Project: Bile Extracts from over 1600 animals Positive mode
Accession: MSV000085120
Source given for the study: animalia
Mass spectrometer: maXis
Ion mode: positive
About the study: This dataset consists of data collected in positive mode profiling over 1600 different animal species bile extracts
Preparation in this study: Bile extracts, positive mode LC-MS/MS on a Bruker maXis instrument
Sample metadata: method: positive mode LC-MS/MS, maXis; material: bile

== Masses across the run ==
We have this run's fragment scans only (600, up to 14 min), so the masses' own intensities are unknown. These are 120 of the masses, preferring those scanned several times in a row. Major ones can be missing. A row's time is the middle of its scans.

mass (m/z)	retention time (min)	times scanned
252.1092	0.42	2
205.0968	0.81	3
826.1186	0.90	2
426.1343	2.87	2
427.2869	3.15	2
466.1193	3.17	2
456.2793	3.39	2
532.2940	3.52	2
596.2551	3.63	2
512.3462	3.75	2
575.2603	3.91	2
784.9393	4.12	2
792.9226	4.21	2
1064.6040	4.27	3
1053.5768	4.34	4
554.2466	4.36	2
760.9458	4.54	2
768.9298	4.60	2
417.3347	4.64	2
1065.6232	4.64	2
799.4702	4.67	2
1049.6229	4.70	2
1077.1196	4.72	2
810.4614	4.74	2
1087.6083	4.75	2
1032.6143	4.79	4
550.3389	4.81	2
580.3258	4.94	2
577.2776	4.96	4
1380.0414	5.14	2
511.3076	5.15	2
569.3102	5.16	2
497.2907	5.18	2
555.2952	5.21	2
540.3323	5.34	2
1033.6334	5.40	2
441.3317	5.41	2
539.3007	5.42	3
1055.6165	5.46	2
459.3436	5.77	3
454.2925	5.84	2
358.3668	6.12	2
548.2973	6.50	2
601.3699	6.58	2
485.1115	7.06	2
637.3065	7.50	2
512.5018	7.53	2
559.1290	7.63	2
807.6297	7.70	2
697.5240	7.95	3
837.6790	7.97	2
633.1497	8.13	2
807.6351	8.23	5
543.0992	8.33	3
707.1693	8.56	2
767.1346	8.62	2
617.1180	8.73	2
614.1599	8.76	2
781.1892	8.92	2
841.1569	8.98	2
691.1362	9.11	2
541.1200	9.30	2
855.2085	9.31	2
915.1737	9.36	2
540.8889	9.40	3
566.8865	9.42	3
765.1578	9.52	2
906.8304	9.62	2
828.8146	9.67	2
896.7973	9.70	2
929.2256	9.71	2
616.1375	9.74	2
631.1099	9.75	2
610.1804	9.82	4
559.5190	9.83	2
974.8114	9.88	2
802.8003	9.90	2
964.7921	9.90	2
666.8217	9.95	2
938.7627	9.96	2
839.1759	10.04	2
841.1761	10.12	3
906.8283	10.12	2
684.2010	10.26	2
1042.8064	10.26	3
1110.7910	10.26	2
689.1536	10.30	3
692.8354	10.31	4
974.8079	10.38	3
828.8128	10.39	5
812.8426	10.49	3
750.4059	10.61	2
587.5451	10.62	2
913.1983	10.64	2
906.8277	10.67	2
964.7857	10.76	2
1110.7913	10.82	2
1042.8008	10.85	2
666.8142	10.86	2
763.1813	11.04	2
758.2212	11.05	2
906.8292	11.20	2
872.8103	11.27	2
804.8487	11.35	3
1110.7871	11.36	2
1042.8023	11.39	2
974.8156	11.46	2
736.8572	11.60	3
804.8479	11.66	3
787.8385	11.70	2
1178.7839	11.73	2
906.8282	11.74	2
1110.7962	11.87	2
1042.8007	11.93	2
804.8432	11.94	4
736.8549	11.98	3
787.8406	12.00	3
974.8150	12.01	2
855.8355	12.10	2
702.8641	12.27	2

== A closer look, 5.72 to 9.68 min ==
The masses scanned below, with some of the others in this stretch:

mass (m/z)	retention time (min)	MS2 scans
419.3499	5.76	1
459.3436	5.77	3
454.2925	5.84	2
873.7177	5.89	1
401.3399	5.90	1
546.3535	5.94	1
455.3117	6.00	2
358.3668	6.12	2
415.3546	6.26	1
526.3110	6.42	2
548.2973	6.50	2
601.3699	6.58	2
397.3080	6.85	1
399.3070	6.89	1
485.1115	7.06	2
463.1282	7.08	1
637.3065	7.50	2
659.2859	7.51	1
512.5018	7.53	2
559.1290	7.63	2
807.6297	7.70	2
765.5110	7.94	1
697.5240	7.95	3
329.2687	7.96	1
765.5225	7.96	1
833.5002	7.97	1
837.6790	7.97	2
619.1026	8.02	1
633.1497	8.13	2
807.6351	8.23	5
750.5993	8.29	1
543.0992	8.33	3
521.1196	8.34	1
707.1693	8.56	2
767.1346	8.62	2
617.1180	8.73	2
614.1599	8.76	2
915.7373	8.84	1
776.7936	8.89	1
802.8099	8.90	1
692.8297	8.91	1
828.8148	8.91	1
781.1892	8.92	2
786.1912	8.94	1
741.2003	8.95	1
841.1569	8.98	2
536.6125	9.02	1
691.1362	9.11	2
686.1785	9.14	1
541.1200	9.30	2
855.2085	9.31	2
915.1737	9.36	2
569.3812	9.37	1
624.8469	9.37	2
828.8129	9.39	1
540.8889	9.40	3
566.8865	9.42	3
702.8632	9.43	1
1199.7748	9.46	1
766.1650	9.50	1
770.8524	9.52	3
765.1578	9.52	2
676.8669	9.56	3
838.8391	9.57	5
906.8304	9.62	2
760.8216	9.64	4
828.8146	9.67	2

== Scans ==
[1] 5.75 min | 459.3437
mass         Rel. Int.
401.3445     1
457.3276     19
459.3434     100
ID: Tentative composition C29H47O4+. This scan alone may not settle the call.

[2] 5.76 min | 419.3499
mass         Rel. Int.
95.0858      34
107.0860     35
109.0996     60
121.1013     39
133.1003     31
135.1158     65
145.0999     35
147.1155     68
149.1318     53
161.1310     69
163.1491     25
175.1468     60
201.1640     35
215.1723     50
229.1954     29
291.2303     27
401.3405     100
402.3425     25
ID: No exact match. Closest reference: 5beta-Cholestane-3alpha,7alpha,26-triol, CC(CO)CCCC(C)C1CCC2C3C(O)CC4CC(O)CCC4(C)C3CCC12C ([M+H-H2O]+ 403.3571), shifted by +15.9949 (+O). That gives C27H47O3+. Suggests an extra oxygen (hydroxylated or oxidized form).
Peak formulas, by exact mass:
- m/z 95.0858 C7H11+
- m/z 107.0860 C8H11+
- m/z 109.0996 C8H13+
- m/z 121.1013 C9H13+
- m/z 133.1003 C10H13+
- m/z 135.1158 C10H15+
- m/z 145.0999 C11H13+
- m/z 147.1155 C11H15+
- m/z 149.1318 C11H17+
- m/z 161.1310 C12H17+
- m/z 163.1491 C12H19+
- m/z 175.1468 C13H19+
- m/z 201.1640 C15H21+
- m/z 229.1954 C17H25+
- m/z 291.2303 C19H31O2+
- m/z 401.3405 C27H45O2+ (loss of H2O)

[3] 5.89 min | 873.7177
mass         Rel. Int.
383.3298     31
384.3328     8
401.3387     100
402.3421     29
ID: The ion is C54H97O8+. (p = 0.97).
Peak formulas, by exact mass:
- m/z 383.3298 C27H43O+
- m/z 401.3387 C27H45O2+
Possible structures for C27H48O4 [2M+H]+ (probability):
- 5beta-cholestane-3alpha,7alpha,12alpha,26-tetrol, CC(CO)CCCC(C)C1CCC2C3C(O)CC4CC(O)CCC4(C)C3CC(O)C12C, p=0.21
- something else, p=0.79

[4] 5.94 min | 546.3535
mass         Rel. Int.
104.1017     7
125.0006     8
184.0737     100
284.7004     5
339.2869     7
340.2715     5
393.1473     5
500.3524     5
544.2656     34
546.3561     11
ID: Ion C28H53NO7P+, likely [M+H]+ of C28H52NO7P; structure open. (p = 0.92).
Peak formulas, by exact mass:
- m/z 125.0006 C2H6O4P+
- m/z 339.2869 C21H39O3+
- m/z 500.3524 C27H51NO5P+ (loss of CH2O2)
- m/z 546.3561 precursor

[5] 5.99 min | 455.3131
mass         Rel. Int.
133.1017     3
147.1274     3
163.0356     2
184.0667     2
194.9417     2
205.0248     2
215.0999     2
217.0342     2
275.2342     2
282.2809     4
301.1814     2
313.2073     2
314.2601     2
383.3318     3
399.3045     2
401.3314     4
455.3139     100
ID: Tentative composition C29H43O4+. This scan alone may not settle the call.

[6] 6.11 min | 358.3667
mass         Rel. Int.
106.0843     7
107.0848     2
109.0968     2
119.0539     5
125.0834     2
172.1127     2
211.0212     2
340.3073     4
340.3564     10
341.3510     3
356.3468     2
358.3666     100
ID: Tentative composition C22H48NO2+.

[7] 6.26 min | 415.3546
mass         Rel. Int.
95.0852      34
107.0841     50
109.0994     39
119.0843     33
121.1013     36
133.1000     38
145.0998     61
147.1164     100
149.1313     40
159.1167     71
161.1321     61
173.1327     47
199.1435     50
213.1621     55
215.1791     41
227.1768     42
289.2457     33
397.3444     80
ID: Level 3: related to the [M+H-2H2O]+ ion of Latimerol, CC(CCCC(CO)CO)C1CCC2C3C(O)CC4CC(O)CCC4(C)C3CC(O)C12C, with +CH2 -O (-1.9793 Da). That gives C28H47O2+. The link is tentative.
Peak formulas, by exact mass:
- m/z 95.0852 C7H11+
- m/z 107.0841 C8H11+
- m/z 109.0994 C8H13+
- m/z 119.0843 C9H11+
- m/z 121.1013 C9H13+
- m/z 133.1000 C10H13+
- m/z 145.0998 C11H13+
- m/z 147.1164 C11H15+
- m/z 149.1313 C11H17+
- m/z 159.1167 C12H15+
- m/z 161.1321 C12H17+
- m/z 173.1327 C13H17+
- m/z 213.1621 C16H21+
- m/z 215.1791 C16H23+
- m/z 227.1768 C17H23+
- m/z 397.3444 C28H45O+ (loss of H2O)

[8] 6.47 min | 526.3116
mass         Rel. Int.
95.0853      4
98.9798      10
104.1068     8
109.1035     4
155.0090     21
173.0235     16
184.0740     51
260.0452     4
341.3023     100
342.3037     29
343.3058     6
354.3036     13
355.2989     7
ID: A weak lead: LPS 18:0, C24H48NO9P, [M+H]+. (p = 0.56).
Peak formulas, by exact mass:
- m/z 95.0853 C7H11+
- m/z 104.1068 C5H14NO+
- m/z 155.0090 C3H8O5P+
- m/z 341.3023 C21H41O3+

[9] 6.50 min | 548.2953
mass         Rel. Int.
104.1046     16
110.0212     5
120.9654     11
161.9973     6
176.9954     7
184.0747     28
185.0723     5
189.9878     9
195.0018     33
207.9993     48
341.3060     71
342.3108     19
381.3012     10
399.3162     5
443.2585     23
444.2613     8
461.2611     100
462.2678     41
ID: Comes out with scan 8, and the two masses fit one molecule, C24H48NO9P, as [M+H]+ there and [M+Na]+ here. A weak lead: LPS 18:0, C24H48NO9P, [M+Na]+. (p = 0.59).
Peak formulas, by exact mass:
- m/z 110.0212 C3H5NNaO2+
- m/z 195.0018 C3H9NaO6P+
- m/z 341.3060 C21H41O3+
- m/z 381.3012 C23H41O4+

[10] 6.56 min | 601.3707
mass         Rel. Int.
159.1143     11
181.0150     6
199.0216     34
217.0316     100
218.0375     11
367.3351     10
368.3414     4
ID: Ion C33H54NaO8+, likely [M+Na]+ of C33H54O8; structure open. (p = 0.89). Likely class: Steroids and steroid derivatives.
Peak formulas, by exact mass:
- m/z 217.0316 C6H10NaO7+

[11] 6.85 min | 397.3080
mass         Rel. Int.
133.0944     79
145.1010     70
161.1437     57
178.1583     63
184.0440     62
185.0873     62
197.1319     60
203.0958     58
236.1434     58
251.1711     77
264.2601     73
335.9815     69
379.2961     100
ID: Tentative composition C27H41O2+. This scan alone may not settle the call. Some main peaks are unassigned, so the spectrum may be mixed.

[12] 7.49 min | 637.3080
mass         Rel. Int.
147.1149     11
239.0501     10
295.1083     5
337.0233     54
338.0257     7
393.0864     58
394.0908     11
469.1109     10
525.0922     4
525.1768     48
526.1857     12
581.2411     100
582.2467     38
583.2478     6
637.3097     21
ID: Tentative composition C33H51O8P2+. (p = 0.58).
Peak formulas, by exact mass:
- m/z 393.0864 C15H23O8P2+
- m/z 525.1768 C25H35O8P2+
- m/z 581.2411 C29H43O8P2+ (loss of C4H8)
- m/z 637.3097 precursor
Possible structures for C33H50O8P2 [M+H]+ (probability):
- CC(C)(C)c1ccc(OP2(=O)OCC3(CO2)COP(=O)(Oc2ccc(C(C)(C)C)cc2C(C)(C)C)OC3)c(C(C)(C)C)c1, p=0.47
- something else, p=0.53

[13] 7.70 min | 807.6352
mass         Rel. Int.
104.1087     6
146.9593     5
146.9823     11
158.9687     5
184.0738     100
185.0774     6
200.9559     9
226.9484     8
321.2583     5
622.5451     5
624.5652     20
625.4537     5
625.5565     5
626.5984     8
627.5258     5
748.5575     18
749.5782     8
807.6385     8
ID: Tentative composition C45H89N2NaO6P+. (p = 0.65).
Peak formulas, by exact mass:
- m/z 146.9823 C2H5NaO4P+
- m/z 200.9559 C4H3NaO6P+
- m/z 321.2583 C24H33+
- m/z 748.5575 C42H80NNaO6P+ (loss of C3H9N)
- m/z 749.5782 C43H83NaO6P+ (loss of C2H6N2)
- m/z 807.6385 precursor

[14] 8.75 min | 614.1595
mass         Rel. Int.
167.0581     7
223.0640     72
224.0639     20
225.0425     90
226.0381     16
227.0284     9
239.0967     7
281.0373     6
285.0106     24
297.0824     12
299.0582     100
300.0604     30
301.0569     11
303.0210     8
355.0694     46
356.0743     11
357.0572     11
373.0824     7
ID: Likely siloxane background ion. (p = 0.95)

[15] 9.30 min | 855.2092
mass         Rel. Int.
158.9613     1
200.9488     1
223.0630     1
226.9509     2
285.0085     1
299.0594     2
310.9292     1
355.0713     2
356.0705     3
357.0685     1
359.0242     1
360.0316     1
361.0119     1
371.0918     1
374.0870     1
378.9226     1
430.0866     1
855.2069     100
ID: Tentative composition C42H40NaO18+. This scan alone may not settle the call. (p = 0.74)

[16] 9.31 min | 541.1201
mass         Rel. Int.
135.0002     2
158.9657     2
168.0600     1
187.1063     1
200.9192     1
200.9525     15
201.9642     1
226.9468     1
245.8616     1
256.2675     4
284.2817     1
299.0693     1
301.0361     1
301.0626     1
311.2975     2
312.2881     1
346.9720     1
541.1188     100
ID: Likely siloxane background ion. This scan alone may not settle the call. (p = 0.93)

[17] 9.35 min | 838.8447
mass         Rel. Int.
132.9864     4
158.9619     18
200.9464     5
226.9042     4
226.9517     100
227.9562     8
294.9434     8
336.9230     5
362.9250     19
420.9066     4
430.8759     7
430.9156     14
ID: Likely salt cluster ion: C12H8O20F6Na11+. (p = 0.89)

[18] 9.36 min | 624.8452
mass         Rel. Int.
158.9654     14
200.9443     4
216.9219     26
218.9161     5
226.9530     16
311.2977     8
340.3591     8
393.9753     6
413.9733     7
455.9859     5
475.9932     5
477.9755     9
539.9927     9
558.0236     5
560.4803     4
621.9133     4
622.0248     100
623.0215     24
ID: Likely inorganic or metal-containing ion. This scan alone may not settle the call. (p = 0.78)

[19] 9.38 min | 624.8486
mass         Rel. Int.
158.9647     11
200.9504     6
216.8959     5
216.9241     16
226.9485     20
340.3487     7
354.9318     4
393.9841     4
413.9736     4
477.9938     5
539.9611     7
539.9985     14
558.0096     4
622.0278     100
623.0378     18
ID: Likely inorganic or metal-containing ion. This scan alone may not settle the call. (p = 0.78)

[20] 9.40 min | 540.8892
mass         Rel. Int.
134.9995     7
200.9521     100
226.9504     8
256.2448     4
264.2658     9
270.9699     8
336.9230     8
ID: Likely inorganic or metal-containing ion. (p = 0.80)

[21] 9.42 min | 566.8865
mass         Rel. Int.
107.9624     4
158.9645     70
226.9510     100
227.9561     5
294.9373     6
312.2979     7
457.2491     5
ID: Likely salt cluster ion. (p = 0.80)

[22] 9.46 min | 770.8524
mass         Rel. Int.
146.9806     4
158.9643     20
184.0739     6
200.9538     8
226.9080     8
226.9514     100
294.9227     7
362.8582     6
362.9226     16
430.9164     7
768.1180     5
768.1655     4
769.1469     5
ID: Likely salt cluster ion. This scan alone may not settle the call. (p = 0.88)

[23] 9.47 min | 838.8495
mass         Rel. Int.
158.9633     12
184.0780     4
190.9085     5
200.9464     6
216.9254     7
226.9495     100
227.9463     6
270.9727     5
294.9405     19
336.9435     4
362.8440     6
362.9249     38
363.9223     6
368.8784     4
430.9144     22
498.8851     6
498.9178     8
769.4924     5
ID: Likely salt cluster ion: C12H8O20F6Na11+. (p = 0.89)

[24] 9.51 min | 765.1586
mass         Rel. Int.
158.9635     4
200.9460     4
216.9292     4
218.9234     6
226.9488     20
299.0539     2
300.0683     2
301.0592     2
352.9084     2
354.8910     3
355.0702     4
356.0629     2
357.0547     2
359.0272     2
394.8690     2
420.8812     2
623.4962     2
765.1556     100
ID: Likely siloxane background ion. This scan alone may not settle the call. (p = 0.93)

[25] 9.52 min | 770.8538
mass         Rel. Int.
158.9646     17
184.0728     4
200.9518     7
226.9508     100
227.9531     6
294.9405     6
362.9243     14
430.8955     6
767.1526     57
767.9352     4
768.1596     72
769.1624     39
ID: Likely salt cluster ion. This scan alone may not settle the call. (p = 0.88)

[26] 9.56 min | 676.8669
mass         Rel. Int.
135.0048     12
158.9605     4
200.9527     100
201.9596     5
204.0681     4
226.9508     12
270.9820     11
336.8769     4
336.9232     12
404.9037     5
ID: Likely inorganic or metal-containing ion. (p = 0.80)

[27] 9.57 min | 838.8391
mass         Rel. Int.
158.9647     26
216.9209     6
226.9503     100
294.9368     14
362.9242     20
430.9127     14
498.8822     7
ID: Likely salt cluster ion. (p = 0.89)

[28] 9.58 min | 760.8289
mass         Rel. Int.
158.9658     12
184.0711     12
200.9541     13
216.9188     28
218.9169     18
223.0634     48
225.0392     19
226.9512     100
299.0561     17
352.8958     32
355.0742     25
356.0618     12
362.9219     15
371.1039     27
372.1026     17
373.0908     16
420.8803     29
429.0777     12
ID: Likely salt cluster ion: C10H10O20ClNa12+. This scan alone may not settle the call. (p = 0.68)

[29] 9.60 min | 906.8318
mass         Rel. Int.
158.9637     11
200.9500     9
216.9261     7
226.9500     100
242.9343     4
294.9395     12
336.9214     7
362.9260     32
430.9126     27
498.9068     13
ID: Likely salt cluster ion. This scan alone may not settle the call. (p = 0.88)

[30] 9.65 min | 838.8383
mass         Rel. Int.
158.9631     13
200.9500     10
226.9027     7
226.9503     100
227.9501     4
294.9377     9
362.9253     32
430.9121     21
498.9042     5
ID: Likely salt cluster ion. (p = 0.89)

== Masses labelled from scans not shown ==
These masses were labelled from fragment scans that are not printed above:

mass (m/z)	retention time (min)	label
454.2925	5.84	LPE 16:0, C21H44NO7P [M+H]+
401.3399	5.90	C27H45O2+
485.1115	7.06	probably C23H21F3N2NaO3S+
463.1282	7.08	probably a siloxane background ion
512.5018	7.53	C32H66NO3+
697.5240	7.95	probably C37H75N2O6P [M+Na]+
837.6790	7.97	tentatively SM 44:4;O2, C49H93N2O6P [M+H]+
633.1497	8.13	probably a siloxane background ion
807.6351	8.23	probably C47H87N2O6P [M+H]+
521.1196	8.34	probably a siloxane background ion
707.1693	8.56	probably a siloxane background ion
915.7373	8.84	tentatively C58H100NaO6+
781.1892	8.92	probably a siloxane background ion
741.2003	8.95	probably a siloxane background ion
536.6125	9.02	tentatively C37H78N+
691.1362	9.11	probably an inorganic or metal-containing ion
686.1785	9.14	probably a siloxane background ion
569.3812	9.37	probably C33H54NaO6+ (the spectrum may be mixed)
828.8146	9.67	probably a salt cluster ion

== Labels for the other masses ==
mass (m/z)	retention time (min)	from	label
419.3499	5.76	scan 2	C27H47O3+
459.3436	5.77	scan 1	tentatively C29H47O4+
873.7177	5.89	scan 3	C54H97O8+
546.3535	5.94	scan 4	probably C28H52NO7P [M+H]+
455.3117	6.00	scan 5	tentatively C29H43O4+
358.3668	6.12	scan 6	tentatively C22H48NO2+
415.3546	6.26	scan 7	C28H47O2+
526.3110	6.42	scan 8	tentatively LPS 18:0, C24H48NO9P [M+H]+
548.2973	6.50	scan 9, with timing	probably [M+Na]+ of the molecule that gives 526.3110 (tentatively LPS 18:0)
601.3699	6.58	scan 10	probably C33H54O8 [M+Na]+
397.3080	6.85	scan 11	tentatively C27H41O2+ (the spectrum may be mixed)
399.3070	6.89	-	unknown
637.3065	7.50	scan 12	tentatively C33H51O8P2+
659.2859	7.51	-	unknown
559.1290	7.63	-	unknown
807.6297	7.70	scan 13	tentatively C45H89N2NaO6P+
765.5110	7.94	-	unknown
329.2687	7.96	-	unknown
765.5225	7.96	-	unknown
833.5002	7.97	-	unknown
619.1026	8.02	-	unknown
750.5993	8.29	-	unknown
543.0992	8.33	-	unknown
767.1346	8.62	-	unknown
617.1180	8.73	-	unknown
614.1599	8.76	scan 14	probably a siloxane background ion
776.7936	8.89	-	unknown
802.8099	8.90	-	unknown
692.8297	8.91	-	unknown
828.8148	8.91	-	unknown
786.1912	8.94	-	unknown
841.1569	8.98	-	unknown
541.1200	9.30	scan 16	probably a siloxane background ion
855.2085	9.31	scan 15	tentatively C42H40NaO18+
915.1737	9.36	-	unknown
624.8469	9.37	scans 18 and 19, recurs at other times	probably an inorganic or metal-containing ion (perhaps background, or a peak's tail)
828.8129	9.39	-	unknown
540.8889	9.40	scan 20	probably an inorganic or metal-containing ion
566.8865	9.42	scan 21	probably a salt cluster ion
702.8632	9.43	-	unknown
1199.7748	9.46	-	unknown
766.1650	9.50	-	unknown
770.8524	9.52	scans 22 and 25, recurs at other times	probably a salt cluster ion (perhaps background, or a peak's tail)
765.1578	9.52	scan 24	probably a siloxane background ion
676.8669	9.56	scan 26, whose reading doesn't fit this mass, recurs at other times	unknown (perhaps background, or a peak's tail)
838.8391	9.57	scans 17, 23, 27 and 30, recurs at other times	probably a salt cluster ion (perhaps background, or a peak's tail)
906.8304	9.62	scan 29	probably a salt cluster ion
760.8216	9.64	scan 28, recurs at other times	probably a salt cluster ion (perhaps background, or a peak's tail)

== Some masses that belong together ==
- At 6.42 min, 2 masses probably come from one molecule, tentatively LPS 18:0 (C24H48NO9P): 526.3110 [M+H]+ and 548.2973 [M+Na]+.